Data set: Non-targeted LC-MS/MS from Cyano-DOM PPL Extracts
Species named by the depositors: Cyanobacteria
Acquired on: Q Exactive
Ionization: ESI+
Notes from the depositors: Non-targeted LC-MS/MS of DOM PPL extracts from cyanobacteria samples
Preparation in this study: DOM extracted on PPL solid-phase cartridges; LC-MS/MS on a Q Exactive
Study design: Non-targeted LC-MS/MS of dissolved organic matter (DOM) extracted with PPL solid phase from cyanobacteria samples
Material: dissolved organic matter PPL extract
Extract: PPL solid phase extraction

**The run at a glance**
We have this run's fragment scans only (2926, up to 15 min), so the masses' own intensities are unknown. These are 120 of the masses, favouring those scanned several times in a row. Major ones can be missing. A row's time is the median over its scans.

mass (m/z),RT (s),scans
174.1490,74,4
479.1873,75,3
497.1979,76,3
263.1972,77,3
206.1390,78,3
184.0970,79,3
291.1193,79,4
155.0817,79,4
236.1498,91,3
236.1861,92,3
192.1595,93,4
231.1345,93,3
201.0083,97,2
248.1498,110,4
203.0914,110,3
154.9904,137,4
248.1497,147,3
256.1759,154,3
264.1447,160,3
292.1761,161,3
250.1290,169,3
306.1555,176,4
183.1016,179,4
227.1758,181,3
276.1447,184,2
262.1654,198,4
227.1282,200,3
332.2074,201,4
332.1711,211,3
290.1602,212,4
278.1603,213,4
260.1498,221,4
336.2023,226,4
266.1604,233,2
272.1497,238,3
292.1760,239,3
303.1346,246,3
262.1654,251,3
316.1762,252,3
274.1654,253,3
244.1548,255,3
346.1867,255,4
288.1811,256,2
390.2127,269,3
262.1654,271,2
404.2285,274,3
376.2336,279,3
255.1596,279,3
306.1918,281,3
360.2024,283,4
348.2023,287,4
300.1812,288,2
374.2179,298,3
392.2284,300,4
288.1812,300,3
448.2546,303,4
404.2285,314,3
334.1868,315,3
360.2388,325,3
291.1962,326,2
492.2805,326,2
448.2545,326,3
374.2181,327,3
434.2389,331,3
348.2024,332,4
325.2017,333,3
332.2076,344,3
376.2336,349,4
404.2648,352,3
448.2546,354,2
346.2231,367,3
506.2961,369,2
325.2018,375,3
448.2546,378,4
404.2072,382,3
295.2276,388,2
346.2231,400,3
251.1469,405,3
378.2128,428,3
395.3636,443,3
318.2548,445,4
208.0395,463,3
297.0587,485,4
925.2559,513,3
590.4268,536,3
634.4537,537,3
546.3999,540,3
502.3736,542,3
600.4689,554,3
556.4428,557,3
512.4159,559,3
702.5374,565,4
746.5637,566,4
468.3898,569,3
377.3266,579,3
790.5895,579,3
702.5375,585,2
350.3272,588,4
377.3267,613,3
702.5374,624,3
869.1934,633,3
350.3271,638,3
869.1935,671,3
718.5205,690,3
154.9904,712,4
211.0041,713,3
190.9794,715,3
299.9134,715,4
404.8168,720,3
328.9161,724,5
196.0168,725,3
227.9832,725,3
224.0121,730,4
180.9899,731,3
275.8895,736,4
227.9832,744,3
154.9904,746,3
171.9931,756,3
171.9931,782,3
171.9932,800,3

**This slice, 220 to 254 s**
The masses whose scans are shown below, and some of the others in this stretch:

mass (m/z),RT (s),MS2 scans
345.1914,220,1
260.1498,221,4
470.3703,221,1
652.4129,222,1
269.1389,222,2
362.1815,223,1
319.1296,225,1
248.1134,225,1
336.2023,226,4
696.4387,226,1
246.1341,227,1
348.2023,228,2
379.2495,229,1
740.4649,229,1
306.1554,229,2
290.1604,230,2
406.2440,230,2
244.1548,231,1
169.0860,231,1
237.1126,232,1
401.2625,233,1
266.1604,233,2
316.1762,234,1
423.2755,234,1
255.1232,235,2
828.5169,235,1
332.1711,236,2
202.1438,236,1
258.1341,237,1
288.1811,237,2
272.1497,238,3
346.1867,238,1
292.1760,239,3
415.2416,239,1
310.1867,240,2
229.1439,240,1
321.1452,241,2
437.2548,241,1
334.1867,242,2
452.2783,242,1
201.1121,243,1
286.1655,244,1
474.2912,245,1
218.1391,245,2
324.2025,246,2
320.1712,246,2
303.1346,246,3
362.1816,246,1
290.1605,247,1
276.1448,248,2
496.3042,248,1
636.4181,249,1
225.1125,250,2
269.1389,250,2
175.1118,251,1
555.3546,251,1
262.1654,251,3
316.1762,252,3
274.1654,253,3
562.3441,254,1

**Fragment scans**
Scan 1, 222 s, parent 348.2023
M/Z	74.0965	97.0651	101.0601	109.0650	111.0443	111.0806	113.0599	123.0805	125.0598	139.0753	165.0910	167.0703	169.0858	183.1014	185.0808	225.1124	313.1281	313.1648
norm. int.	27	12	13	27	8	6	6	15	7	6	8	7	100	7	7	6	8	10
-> Peaks explained: 313.1648 C16H25O6+, 169.0858 C9H13O3+, 111.0443 C6H7O2+, 109.0650 C7H9O+, 101.0601 C5H9O2+, 97.0651 C6H9O+. Composition C16H30NO7+; not identified further.

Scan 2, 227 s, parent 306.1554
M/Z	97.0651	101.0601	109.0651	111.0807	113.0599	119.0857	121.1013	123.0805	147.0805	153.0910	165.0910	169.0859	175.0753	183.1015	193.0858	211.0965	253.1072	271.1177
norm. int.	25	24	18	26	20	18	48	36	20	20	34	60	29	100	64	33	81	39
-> Assigned product ions: 271.1177 C13H19O6+, 253.1072 C13H17O5+, 193.0858 C11H13O3+, 183.1015 C10H15O3+, 169.0859 C9H13O3+, 121.1013 C9H13+. C13H24NO7+; most likely C13H20O7 as [M+NH4]+. No structure assigned.

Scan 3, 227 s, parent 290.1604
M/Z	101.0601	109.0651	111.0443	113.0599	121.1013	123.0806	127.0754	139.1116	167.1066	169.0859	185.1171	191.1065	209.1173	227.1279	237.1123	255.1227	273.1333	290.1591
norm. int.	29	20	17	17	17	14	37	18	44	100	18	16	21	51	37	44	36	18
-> C13H24NO6+; most likely C13H20O6 as [M+NH4]+. No structure assigned.

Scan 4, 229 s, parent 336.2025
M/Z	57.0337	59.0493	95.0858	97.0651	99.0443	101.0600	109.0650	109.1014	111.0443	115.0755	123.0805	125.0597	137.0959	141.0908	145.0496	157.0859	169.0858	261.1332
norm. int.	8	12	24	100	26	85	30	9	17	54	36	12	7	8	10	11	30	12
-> Assigned product ions: 115.0755 C6H11O2+, 101.0600 C5H9O2+, 97.0651 C6H9O+. C15H30NO7+; most likely C15H26O7 as [M+NH4]+. No structure assigned.

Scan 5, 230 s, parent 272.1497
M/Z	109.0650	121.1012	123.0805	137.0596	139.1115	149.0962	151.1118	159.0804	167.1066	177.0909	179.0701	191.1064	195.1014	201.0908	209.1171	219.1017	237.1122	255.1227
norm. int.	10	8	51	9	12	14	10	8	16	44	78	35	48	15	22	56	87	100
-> Fragments: 255.1227 C13H19O5+, 237.1122 C13H17O4+. Composition C13H22NO5+; not identified further.

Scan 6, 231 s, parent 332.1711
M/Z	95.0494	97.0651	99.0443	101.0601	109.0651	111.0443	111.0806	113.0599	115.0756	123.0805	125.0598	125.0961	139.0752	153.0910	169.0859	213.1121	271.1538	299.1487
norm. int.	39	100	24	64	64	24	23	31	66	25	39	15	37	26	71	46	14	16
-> Peaks explained: 169.0859 C9H13O3+, 115.0756 C6H11O2+, 101.0601 C5H9O2+, 97.0651 C6H9O+. Composition C15H26NO7+; not identified further.

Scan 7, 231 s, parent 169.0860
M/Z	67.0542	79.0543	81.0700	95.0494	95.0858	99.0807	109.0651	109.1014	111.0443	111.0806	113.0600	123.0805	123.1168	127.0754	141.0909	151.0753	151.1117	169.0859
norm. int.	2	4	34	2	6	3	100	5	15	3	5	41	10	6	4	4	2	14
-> Assigned product ions: 111.0443 C6H7O2+, 109.0651 C7H9O+, 95.0858 C7H11+, 81.0700 C6H9+. Composition C9H13O3+; not identified further.

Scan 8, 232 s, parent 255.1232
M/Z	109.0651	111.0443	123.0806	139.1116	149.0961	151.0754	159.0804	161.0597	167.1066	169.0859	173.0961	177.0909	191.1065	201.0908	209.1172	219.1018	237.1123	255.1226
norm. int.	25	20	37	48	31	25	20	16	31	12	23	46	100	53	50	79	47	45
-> Fragment formulas: 237.1123 C13H17O4+, 219.1018 C13H15O3+, 209.1172 C12H17O3+, 201.0908 C13H13O2+, 191.1065 C12H15O2+, 139.1116 C9H15O+. Composition C13H19O5+; not identified further.

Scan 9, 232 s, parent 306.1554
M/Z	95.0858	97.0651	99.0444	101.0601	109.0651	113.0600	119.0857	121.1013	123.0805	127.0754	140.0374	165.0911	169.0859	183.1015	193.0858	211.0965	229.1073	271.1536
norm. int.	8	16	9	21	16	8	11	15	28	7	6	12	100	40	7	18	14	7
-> C13H24NO7+; most likely C13H20O7 as [M+NH4]+. No structure assigned.

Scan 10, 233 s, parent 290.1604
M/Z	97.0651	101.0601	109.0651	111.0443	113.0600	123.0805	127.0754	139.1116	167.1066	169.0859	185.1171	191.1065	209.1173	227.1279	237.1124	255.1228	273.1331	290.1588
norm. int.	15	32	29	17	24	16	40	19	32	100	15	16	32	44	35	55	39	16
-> Composition C13H24NO6+; not identified further.

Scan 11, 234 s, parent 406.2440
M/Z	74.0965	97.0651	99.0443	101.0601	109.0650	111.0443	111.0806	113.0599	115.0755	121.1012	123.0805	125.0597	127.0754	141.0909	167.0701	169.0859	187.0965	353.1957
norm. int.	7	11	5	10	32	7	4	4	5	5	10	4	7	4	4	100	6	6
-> Fragments: 169.0859 C9H13O3+, 109.0650 C7H9O+, 97.0651 C6H9O+. C19H36NO8+; most likely C19H32O8 as [M+NH4]+. No structure assigned.

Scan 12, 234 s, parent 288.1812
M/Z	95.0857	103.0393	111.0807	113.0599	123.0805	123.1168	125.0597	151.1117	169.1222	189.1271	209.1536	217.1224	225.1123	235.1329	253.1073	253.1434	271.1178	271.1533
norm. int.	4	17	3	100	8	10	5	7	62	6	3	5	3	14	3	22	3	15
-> Peaks explained: 169.1222 C10H17O2+, 113.0599 C6H9O2+. C14H26NO5+; most likely C14H22O5 as [M+NH4]+. No structure assigned.

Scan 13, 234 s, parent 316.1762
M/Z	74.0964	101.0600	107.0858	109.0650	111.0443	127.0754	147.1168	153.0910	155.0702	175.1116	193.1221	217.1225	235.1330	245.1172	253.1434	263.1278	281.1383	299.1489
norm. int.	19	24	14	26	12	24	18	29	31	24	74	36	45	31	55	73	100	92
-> Assigned ions: 299.1489 C15H23O6+, 281.1383 C15H21O5+. Composition C15H26NO6+; not identified further.

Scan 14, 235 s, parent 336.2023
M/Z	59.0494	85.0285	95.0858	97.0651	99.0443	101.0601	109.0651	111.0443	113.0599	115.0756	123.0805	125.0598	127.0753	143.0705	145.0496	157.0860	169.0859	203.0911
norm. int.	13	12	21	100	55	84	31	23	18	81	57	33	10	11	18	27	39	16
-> Fragments: 115.0756 C6H11O2+, 101.0601 C5H9O2+, 97.0651 C6H9O+. Composition C15H30NO7+; not identified further.

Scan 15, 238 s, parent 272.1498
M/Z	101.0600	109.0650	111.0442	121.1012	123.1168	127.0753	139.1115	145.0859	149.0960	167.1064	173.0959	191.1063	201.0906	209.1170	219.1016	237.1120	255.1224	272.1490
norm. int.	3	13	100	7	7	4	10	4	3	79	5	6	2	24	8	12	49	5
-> Fragments: 255.1224 C13H19O5+, 167.1064 C10H15O2+, 111.0442 C6H7O2+. C13H22NO5+; most likely C13H18O5 as [M+NH4]+. No structure assigned.

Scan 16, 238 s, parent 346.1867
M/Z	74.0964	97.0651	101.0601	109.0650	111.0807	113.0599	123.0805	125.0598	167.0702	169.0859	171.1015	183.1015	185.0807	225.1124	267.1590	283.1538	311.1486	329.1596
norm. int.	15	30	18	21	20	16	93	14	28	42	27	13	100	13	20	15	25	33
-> Peaks explained: 329.1596 C16H25O7+, 185.0807 C9H13O4+, 169.0859 C9H13O3+. Composition C16H28NO7+; not identified further.

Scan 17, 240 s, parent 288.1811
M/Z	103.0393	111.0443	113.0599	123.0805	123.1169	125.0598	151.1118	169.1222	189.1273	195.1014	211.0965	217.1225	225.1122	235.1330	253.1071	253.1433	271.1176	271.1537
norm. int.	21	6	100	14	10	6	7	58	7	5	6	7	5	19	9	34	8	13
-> Assigned ions: 271.1537 C14H23O5+, 253.1433 C14H21O4+, 235.1330 C14H19O3+, 169.1222 C10H17O2+, 113.0599 C6H9O2+, 103.0393 C4H7O3+. Composition C14H26NO5+; not identified further.

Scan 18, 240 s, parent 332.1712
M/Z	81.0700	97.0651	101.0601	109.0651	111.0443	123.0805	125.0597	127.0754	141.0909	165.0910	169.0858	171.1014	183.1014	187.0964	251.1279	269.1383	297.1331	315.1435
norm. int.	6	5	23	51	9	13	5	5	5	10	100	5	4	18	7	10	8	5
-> Peaks explained: 269.1383 C14H21O5+, 187.0964 C9H15O4+, 169.0858 C9H13O3+, 165.0910 C10H13O2+, 109.0651 C7H9O+, 101.0601 C5H9O2+. C15H26NO7+; most likely C15H22O7 as [M+NH4]+. No structure assigned.

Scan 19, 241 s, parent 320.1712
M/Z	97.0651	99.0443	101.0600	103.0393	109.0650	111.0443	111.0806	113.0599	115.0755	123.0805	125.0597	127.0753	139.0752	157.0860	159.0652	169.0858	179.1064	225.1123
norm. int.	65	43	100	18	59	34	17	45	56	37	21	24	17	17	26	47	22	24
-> Assigned product ions: 101.0600 C5H9O2+, 97.0651 C6H9O+. C14H26NO7+; most likely C14H22O7 as [M+NH4]+. No structure assigned.

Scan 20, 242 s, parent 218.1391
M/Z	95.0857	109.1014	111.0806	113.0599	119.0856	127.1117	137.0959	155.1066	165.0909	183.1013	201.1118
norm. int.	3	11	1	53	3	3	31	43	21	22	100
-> Fragment formulas: 201.1118 C10H17O4+, 155.1066 C9H15O2+, 137.0959 C9H13O+, 113.0599 C6H9O2+. Composition C10H20NO4+; not identified further.

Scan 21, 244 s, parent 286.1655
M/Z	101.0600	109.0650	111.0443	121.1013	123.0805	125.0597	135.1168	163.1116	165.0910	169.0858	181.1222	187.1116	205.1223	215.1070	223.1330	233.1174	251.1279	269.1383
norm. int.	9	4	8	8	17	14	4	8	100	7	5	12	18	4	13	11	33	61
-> Fragments: 269.1383 C14H21O5+, 251.1279 C14H19O4+, 223.1330 C13H19O3+, 205.1223 C13H17O2+, 165.0910 C10H13O2+, 125.0597 C7H9O2+. C14H24NO5+; most likely C14H20O5 as [M+NH4]+. No structure assigned.

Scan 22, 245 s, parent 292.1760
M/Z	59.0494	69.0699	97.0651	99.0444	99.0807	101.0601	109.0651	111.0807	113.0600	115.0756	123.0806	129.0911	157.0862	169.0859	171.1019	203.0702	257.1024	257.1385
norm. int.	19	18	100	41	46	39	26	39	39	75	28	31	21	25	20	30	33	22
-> Fragment formulas: 115.0756 C6H11O2+, 99.0807 C6H11O+, 97.0651 C6H9O+. C13H26NO6+; most likely C13H22O6 as [M+NH4]+. No structure assigned.

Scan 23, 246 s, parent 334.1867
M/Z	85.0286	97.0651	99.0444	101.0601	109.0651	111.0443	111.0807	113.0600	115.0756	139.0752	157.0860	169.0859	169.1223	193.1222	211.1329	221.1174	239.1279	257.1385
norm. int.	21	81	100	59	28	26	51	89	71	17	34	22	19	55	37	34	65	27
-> Assigned ions: 113.0600 C6H9O2+, 99.0444 C5H7O2+, 97.0651 C6H9O+. C15H28NO7+; most likely C15H24O7 as [M+NH4]+. No structure assigned.

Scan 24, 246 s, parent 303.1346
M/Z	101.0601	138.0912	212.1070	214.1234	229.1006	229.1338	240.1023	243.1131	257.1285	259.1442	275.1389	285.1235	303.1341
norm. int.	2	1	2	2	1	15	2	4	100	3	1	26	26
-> Assigned product ions: 285.1235 C16H17N2O3+, 257.1285 C15H17N2O2+, 243.1131 C14H15N2O2+, 229.1338 C14H17N2O+. Composition C16H19N2O4+; not identified further.

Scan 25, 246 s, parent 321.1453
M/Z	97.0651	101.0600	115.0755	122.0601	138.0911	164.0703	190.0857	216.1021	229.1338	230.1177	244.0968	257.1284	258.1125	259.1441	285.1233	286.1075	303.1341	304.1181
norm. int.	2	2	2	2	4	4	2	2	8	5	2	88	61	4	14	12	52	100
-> Assigned product ions: 304.1181 C16H18NO5+, 303.1341 C16H19N2O4+, 286.1075 C16H16NO4+, 285.1233 C16H17N2O3+, 258.1125 C15H16NO3+, 257.1284 C15H17N2O2+. Composition C16H21N2O5+; not identified further.

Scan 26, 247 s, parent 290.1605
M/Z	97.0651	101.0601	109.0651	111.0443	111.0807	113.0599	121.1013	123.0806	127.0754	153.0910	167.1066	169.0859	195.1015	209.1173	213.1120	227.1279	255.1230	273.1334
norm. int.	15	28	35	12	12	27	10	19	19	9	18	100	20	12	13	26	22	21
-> Assigned product ions: 255.1230 C13H19O5+, 227.1279 C12H19O4+, 169.0859 C9H13O3+, 113.0599 C6H9O2+, 109.0651 C7H9O+, 101.0601 C5H9O2+. Composition C13H24NO6+; not identified further.

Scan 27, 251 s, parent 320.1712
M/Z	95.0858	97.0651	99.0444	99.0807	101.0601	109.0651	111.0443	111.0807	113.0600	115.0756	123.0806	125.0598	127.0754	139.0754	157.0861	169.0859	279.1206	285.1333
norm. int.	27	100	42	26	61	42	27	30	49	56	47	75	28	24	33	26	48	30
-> Assigned product ions: 125.0598 C7H9O2+, 101.0601 C5H9O2+, 97.0651 C6H9O+. C14H26NO7+; most likely C14H22O7 as [M+NH4]+. No structure assigned.

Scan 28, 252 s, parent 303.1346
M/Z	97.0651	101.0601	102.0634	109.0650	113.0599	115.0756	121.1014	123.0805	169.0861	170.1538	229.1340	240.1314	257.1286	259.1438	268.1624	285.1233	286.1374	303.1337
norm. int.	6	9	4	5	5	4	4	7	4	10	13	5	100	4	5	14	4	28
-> Best ion formula, uncertain: C16H19N2O4+. This ion alone may not settle the call.

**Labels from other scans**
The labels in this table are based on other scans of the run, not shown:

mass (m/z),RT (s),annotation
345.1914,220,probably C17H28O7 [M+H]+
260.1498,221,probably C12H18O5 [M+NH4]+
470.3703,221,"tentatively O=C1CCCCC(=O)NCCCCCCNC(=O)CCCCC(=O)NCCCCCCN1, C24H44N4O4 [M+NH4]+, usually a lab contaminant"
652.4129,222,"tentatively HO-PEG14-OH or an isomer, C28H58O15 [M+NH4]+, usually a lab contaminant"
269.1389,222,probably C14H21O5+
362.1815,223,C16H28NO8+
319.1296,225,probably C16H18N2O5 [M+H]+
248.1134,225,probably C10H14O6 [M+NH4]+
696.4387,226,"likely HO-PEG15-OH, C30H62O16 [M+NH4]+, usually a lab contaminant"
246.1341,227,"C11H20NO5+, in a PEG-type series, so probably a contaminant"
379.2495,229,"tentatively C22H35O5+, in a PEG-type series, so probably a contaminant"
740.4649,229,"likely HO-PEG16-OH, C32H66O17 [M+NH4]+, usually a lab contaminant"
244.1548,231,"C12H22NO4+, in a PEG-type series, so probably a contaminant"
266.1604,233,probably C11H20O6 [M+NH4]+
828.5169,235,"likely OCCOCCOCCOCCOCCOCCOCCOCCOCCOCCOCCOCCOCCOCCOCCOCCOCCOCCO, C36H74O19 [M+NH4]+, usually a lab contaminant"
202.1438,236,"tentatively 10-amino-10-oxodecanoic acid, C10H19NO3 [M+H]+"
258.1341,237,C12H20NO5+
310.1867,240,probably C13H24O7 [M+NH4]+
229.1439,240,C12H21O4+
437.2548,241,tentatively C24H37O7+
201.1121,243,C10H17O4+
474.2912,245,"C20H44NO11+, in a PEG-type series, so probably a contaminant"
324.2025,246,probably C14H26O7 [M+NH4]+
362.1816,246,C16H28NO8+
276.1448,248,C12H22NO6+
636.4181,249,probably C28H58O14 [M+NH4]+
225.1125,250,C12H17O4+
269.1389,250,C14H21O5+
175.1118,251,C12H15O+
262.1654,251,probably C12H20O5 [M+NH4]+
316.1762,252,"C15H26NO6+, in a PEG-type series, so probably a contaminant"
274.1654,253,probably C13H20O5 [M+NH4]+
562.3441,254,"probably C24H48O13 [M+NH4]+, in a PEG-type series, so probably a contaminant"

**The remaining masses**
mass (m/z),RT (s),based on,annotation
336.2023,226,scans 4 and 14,probably C15H26O7 [M+NH4]+
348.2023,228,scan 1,C16H30NO7+
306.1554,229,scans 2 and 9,probably C13H20O7 [M+NH4]+
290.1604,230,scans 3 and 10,"probably C13H20O6 [M+NH4]+, in a PEG-type series, so probably a contaminant"
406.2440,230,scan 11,probably C19H32O8 [M+NH4]+
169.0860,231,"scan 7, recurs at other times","C9H13O3+ (perhaps background, or a peak's tail)"
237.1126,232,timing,"probably [M+H-2H2O]+ of the molecule that gives 290.1604 (C13H20O6), in a PEG-type series, so probably a contaminant"
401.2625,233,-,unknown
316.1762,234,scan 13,"C15H26NO6+, in a PEG-type series, so probably a contaminant"
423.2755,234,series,"probably a PEG-type polymer or detergent, in a series with steps of C2H4O"
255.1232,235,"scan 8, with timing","probably [M+H]+ of the molecule that gives 272.1497 (C13H18O5), in a PEG-type series, so probably a contaminant"
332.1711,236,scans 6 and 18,probably C15H22O7 [M+NH4]+
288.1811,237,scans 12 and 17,"probably C14H22O5 [M+NH4]+, in a PEG-type series, so probably a contaminant"
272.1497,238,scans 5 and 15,"probably C13H18O5 [M+NH4]+, in a PEG-type series, so probably a contaminant"
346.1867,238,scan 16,C16H28NO7+
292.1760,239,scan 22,probably C13H22O6 [M+NH4]+
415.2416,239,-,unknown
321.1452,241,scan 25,C16H21N2O5+
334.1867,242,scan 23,"probably C15H24O7 [M+NH4]+, in a PEG-type series, so probably a contaminant"
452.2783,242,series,"probably a PEG-type polymer or detergent, in a series with steps of C2H4O"
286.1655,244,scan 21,probably C14H20O5 [M+NH4]+
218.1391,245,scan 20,C10H20NO4+
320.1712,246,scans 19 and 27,probably C14H22O7 [M+NH4]+
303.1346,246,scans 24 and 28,C16H19N2O4+
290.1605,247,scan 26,"C13H24NO6+, in a PEG-type series, so probably a contaminant"
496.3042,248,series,"probably a PEG-type polymer or detergent, in a series with steps of C2H4O"
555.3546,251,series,"probably a PEG-type polymer or detergent, in a series with steps of C2H4O"

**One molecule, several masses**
- At 230 s, 2 masses probably come from one molecule, C13H20O6, in a PEG-type series, so probably a contaminant: 290.1604 [M+NH4]+ and 237.1126 [M+H-2H2O]+.
- At 238 s, 2 masses probably come from one molecule, C13H18O5, in a PEG-type series, so probably a contaminant: 272.1497 [M+NH4]+ and 255.1232 [M+H]+.